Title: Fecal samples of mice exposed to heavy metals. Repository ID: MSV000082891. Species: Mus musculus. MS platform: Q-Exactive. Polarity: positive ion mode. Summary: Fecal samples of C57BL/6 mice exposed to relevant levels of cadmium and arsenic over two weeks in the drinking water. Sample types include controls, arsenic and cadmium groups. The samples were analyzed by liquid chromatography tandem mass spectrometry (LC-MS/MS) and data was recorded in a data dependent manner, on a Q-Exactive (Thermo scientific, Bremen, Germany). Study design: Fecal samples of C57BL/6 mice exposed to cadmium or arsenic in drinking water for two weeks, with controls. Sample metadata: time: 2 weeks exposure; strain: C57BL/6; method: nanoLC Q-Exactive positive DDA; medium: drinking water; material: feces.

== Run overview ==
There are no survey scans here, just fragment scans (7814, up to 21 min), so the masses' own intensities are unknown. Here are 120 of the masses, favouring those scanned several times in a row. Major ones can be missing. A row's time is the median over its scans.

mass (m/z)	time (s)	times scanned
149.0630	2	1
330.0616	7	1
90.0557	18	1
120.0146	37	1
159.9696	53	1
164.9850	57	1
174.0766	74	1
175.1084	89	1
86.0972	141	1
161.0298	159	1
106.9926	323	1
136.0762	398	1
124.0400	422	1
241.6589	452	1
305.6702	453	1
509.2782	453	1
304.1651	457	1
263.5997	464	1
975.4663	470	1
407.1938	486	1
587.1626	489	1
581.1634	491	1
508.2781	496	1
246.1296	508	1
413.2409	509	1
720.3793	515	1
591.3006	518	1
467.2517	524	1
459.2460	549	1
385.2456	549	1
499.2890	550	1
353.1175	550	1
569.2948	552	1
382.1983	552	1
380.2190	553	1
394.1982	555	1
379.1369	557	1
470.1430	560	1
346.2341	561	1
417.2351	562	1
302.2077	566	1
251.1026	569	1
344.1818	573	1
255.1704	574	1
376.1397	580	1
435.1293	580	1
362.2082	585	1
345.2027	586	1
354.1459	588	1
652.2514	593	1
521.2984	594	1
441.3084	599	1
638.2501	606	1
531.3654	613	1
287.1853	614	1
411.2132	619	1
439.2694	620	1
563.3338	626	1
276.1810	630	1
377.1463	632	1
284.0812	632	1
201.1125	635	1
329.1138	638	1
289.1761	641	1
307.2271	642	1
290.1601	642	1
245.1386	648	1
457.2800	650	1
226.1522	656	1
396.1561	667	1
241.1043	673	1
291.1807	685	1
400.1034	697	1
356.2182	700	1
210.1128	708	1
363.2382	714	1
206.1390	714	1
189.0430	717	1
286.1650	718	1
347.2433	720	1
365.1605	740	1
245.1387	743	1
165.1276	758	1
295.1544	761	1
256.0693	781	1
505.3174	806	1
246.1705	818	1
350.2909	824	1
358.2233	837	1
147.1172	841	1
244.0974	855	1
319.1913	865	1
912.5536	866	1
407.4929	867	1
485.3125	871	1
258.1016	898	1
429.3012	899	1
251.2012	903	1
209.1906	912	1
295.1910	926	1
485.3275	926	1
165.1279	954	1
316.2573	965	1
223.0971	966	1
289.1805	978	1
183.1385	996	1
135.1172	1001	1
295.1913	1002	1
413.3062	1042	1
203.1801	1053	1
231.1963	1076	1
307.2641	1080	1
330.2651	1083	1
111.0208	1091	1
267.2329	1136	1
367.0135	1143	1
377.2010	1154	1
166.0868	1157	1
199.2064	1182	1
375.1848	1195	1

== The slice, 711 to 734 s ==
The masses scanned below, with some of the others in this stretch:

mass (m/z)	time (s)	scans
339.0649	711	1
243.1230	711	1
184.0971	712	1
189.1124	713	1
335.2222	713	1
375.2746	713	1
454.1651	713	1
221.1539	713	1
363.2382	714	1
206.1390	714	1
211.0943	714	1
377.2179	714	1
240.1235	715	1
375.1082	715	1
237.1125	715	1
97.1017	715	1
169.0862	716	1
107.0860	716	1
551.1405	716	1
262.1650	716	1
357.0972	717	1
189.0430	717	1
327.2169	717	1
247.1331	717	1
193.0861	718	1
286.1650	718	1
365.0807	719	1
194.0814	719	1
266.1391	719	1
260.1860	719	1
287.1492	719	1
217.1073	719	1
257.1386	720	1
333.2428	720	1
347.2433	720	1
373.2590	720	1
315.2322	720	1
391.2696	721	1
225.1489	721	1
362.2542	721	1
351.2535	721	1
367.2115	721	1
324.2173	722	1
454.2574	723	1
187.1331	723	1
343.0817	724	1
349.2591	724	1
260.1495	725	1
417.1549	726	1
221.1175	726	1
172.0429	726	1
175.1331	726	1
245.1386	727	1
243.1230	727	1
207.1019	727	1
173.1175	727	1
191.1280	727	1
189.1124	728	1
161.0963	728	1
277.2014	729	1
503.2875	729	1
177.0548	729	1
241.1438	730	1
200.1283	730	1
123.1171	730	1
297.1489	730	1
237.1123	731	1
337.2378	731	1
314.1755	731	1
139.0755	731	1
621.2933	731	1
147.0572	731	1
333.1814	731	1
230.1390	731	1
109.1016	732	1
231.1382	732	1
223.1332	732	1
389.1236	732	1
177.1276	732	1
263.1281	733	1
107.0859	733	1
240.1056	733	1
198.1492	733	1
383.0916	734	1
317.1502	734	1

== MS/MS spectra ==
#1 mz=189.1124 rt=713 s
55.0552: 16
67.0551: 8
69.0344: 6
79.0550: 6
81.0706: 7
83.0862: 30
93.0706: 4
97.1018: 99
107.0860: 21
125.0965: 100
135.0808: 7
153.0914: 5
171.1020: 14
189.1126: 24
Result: [M+H]+ of Azelaic acid (C9H16O4); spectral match. OC(=O)CCCCCCCC(=O)O

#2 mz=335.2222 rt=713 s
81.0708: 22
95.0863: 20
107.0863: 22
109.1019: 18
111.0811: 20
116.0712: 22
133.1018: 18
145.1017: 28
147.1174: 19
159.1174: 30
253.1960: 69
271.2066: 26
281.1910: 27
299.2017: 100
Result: Neutral losses: 2 H2O to 299.2017, 3 H2O to 281.1910, CH2O2 + H2O to 271.2066. By mass alone: 159.1174 C12H15+, 145.1017 C11H13+, 116.0712 C5H10NO2+, 107.0863 C8H11+, 81.0708 C6H9+.

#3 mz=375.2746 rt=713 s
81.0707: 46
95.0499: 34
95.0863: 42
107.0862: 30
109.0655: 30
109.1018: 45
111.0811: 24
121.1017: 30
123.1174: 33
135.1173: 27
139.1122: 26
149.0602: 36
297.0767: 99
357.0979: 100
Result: Ion C20H39O6+, likely [M+H]+ of C20H38O6; structure open.

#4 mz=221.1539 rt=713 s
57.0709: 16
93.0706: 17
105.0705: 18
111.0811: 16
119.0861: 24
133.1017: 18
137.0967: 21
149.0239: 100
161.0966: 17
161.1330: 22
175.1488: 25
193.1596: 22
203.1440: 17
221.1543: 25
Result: Composition C14H21O2+; not identified further.

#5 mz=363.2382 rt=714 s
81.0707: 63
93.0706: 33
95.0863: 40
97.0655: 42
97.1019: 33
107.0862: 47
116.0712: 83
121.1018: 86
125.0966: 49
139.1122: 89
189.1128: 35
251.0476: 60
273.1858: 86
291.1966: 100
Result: By mass alone: 121.1018 C9H13+, 116.0712 C5H10NO2+, 107.0862 C8H11+, 97.0655 C6H9O+, 81.0707 C6H9+.

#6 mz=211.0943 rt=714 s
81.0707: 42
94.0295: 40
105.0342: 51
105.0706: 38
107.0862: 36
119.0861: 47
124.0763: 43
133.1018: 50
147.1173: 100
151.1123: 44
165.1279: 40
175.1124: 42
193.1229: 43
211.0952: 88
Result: Comes out with scan 1, and the two masses fit one molecule, C9H16O4, as [M+H]+ there and [M+Na]+ here. That would make the ion C9H16NaO4+.

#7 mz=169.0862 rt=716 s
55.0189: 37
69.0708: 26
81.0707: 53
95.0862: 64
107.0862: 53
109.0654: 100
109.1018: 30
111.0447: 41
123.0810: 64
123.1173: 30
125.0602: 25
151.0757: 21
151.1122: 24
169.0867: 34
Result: Fragment formulas: 109.0654 C7H9O+, 95.0862 C7H11+. Ion C9H13O3+, likely [M+H]+ of C9H12O3; structure open.

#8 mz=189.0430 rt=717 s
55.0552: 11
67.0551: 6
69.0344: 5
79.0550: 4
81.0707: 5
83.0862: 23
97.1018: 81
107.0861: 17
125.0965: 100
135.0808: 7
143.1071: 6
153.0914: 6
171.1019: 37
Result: By mass alone: 69.0344 C4H5O+, 67.0551 C5H7+, 55.0552 C4H7+.

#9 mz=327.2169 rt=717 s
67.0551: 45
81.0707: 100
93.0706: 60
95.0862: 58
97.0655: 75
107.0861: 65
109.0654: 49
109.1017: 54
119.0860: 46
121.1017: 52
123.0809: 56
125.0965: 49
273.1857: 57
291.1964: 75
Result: Fragment formulas: 291.1964 C18H27O3+, 107.0861 C8H11+, 97.0655 C6H9O+, 81.0707 C6H9+. Ion C18H31O5+, likely [M+H]+ of C18H30O5; structure open.

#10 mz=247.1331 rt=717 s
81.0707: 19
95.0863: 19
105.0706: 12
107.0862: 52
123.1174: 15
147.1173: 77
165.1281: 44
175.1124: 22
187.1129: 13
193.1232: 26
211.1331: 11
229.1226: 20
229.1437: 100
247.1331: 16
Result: Assigned product ions: 193.1232 C12H17O2+, 165.1281 C11H17O+, 147.1173 C11H15+, 107.0862 C8H11+. Ion formula probably C15H19O3+.

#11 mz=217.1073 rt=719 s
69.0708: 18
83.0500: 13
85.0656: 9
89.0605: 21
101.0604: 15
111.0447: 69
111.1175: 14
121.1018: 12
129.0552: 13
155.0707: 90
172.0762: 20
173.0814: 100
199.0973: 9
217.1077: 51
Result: Ion C10H17O5+, likely [M+H]+ of C10H16O5; structure open.

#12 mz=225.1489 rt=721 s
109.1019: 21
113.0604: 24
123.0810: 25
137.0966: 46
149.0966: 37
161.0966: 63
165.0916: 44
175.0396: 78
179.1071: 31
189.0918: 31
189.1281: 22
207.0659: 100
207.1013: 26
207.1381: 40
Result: Ion C13H21O3+, likely [M+H]+ of C13H20O3; structure open.

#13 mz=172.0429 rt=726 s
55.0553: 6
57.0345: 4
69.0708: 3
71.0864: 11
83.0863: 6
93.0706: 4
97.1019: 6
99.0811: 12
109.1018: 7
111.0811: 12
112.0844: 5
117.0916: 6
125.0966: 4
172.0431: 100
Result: By mass alone: 93.0706 C7H9+, 69.0708 C5H9+, 57.0345 C3H5O+, 55.0553 C4H7+.

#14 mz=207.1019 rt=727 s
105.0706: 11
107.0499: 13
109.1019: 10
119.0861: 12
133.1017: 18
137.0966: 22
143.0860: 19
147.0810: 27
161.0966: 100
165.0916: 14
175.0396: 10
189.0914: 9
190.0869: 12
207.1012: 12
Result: Composition C12H15O3+; not identified further.

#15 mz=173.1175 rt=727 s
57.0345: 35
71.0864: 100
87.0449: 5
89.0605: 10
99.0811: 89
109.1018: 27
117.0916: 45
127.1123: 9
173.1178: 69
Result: Composition C9H17O3+; not identified further.

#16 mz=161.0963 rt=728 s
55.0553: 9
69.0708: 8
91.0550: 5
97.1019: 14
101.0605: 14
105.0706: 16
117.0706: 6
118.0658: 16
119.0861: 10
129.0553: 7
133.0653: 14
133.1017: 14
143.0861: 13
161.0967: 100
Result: Composition C11H13O+; not identified further.

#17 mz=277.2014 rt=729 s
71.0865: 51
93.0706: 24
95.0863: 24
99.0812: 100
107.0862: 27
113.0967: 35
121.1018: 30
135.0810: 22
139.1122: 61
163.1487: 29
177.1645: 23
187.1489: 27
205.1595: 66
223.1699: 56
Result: Ion C14H29O5+, likely [M+H]+ of C14H28O5; structure open.

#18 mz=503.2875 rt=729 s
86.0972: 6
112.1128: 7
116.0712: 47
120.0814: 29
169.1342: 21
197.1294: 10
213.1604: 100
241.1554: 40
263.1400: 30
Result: Assigned product ions: 241.1554 C12H21N2O3+, 213.1604 C11H21N2O2+, 116.0712 C5H10NO2+. Composition C26H39N4O6+; not identified further.

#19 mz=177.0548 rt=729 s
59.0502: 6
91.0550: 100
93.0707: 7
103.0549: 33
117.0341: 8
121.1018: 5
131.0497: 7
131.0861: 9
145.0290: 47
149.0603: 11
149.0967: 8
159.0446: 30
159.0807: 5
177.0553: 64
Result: Composition C10H9O3+; not identified further.

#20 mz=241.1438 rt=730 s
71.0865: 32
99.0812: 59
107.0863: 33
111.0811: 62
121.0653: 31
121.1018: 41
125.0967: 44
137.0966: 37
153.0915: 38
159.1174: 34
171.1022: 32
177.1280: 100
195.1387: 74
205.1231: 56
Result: Ion C13H21O4+, likely [M+H]+ of C13H20O4; structure open.

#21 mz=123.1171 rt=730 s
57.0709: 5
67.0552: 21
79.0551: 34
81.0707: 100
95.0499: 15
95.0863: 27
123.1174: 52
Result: Assigned product ions: 95.0863 C7H11+, 81.0707 C6H9+, 79.0551 C6H7+, 67.0552 C5H7+. Composition C9H15+; not identified further.

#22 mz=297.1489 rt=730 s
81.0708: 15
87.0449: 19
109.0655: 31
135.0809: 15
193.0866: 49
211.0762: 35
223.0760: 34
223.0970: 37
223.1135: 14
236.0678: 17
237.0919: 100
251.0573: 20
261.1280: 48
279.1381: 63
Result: The ion is best explained as C19H21O3+.

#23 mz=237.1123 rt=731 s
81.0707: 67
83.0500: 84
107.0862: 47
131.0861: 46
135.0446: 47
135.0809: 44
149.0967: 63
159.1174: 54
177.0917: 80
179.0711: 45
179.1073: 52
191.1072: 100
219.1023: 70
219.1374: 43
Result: Composition C13H17O4+; not identified further.

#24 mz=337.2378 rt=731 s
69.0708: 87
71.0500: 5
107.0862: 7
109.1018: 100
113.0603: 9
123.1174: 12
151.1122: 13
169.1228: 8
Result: Composition C20H33O4+; not identified further.

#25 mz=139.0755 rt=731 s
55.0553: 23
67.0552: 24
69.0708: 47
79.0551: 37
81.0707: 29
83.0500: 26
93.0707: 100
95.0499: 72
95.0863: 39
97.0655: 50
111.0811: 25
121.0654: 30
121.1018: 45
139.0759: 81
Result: Composition C8H11O2+; not identified further.

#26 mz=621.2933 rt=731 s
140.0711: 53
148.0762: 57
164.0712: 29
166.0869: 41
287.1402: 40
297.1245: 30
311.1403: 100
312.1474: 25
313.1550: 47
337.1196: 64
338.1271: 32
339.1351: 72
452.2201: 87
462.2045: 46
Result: Ion C33H41N4O8+, likely [M+H]+ of C33H40N4O8; structure open.

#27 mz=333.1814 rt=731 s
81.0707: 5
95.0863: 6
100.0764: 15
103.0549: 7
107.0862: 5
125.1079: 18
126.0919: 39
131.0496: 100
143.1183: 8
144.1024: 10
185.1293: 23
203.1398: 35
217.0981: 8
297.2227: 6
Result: Assigned ions: 131.0496 C9H7O+, 126.0919 C7H12NO+. Ion C18H25N2O4+, likely [M+H]+ of C18H24N2O4; structure open.

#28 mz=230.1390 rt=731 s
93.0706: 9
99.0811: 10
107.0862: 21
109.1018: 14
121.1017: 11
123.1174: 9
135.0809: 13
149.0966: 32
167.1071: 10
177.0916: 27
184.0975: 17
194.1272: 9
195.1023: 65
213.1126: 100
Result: Composition C11H20NO4+; not identified further.

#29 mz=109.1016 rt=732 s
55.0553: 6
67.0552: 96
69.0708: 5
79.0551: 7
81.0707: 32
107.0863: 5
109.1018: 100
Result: Fragment formulas: 81.0707 C6H9+, 67.0552 C5H7+. Composition C8H13+; not identified further.

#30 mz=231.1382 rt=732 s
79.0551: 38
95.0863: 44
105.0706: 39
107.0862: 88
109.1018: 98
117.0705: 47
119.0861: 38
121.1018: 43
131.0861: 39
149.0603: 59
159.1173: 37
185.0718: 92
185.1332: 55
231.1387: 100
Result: Composition C15H19O2+; not identified further.

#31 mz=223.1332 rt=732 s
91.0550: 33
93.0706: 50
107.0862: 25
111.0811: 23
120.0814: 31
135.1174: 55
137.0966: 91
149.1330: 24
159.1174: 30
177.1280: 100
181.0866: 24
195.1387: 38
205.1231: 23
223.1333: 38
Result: Fragments: 195.1387 C12H19O2+, 177.1280 C12H17O+, 137.0966 C9H13O+, 135.1174 C10H15+, 93.0706 C7H9+, 91.0550 C7H7+. The ion is best explained as C13H19O3+.

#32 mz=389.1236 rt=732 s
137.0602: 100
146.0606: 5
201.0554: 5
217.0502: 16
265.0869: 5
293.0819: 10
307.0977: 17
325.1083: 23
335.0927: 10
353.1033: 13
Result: Peaks explained: 325.1083 C19H17O5+, 307.0977 C19H15O4+, 137.0602 C8H9O2+. Composition C20H21O8+; not identified further.

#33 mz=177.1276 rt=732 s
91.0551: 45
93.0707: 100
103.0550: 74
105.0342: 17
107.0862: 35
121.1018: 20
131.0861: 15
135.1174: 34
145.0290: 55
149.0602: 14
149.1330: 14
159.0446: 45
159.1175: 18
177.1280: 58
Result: Assigned ions: 103.0550 C8H7+, 93.0707 C7H9+. Composition C12H17O+; not identified further.

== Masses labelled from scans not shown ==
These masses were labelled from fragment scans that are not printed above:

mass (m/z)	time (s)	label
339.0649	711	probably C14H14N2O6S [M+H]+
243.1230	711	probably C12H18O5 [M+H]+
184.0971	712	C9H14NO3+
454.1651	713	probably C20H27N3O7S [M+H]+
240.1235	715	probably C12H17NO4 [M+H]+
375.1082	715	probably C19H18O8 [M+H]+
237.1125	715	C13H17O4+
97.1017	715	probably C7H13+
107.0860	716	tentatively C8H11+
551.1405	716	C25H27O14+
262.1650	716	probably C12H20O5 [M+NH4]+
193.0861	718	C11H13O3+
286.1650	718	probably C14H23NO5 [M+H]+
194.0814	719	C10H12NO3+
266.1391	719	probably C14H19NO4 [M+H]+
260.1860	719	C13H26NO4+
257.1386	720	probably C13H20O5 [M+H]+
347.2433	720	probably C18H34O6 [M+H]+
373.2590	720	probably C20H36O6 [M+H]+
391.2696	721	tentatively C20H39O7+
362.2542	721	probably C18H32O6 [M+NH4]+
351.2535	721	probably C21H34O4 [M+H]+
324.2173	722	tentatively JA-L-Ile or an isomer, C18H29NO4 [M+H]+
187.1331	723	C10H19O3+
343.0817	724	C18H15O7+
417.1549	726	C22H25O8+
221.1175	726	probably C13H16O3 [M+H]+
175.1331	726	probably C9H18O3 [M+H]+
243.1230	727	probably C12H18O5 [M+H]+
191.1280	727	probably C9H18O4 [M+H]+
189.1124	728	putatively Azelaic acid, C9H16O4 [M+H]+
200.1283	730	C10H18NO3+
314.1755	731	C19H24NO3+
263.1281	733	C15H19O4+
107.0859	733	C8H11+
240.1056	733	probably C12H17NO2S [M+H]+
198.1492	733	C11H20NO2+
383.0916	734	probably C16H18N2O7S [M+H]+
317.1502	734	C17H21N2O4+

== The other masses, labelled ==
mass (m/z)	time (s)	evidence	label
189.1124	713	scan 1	putatively Azelaic acid, C9H16O4 [M+H]+
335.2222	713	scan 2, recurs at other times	no label (perhaps background, or a peak's tail)
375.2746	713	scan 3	probably C20H38O6 [M+H]+
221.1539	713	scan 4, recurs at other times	C14H21O2+ (perhaps background, or a peak's tail)
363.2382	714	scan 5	no label
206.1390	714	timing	probably [M+NH4]+ of the molecule that gives 189.1124 (putatively Azelaic acid)
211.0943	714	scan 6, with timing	probably [M+Na]+ of the molecule that gives 189.1124 (putatively Azelaic acid)
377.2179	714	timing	probably [2M+H]+ of the molecule that gives 189.1124 (putatively Azelaic acid)
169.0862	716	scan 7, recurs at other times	probably C9H12O3 [M+H]+ (perhaps background, or a peak's tail)
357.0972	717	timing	probably [M+H-H2O]+ of the molecule that gives 375.1082 (C19H18O8)
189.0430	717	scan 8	no label
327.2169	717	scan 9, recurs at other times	probably C18H30O5 [M+H]+ (perhaps background, or a peak's tail)
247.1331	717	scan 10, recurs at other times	tentatively C15H19O3+ (perhaps background, or a peak's tail)
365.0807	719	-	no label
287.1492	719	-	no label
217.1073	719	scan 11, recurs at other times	probably C10H16O5 [M+H]+ (perhaps background, or a peak's tail)
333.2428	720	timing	probably [M+H-H2O]+ of the molecule that gives 351.2535 (C21H34O4)
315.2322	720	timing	probably [M+H-2H2O]+ of the molecule that gives 351.2535 (C21H34O4)
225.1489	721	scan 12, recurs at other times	probably C13H20O3 [M+H]+ (perhaps background, or a peak's tail)
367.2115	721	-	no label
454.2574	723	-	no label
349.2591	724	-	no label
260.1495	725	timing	probably [M+NH4]+ of the molecule that gives 243.1230 (C12H18O5)
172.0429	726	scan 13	no label
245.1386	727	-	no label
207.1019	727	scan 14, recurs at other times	C12H15O3+ (perhaps background, or a peak's tail)
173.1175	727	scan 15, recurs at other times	C9H17O3+ (perhaps background, or a peak's tail)
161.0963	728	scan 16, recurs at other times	C11H13O+ (perhaps background, or a peak's tail)
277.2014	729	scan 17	probably C14H28O5 [M+H]+
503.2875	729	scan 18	C26H39N4O6+
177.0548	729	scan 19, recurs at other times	C10H9O3+ (perhaps background, or a peak's tail)
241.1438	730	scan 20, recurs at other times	probably C13H20O4 [M+H]+ (perhaps background, or a peak's tail)
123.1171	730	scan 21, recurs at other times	C9H15+ (perhaps background, or a peak's tail)
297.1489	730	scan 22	C19H21O3+
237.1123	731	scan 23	C13H17O4+
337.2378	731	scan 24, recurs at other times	C20H33O4+ (perhaps background, or a peak's tail)
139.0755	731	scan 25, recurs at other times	C8H11O2+ (perhaps background, or a peak's tail)
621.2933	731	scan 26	probably C33H40N4O8 [M+H]+
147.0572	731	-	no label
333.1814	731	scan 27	probably C18H24N2O4 [M+H]+
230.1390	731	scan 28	C11H20NO4+
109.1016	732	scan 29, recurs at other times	C8H13+ (perhaps background, or a peak's tail)
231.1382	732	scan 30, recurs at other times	C15H19O2+ (perhaps background, or a peak's tail)
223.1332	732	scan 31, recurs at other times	C13H19O3+ (perhaps background, or a peak's tail)
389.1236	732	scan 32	C20H21O8+
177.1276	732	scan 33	C12H17O+

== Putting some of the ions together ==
- At 713 s, 4 masses probably come from one molecule, putatively Azelaic acid (C9H16O4): 189.1124 [M+H]+, 211.0943 [M+Na]+, 206.1390 [M+NH4]+ and 377.2179 [2M+H]+.
- At 715 s, 2 masses probably come from one molecule, C19H18O8: 375.1082 [M+H]+ and 357.0972 [M+H-H2O]+.
- At 721 s, 3 masses probably come from one molecule, C21H34O4: 351.2535 [M+H]+, 333.2428 [M+H-H2O]+ and 315.2322 [M+H-2H2O]+.
- At 727 s, 2 masses probably come from one molecule, C12H18O5: 243.1230 [M+H]+ and 260.1495 [M+NH4]+.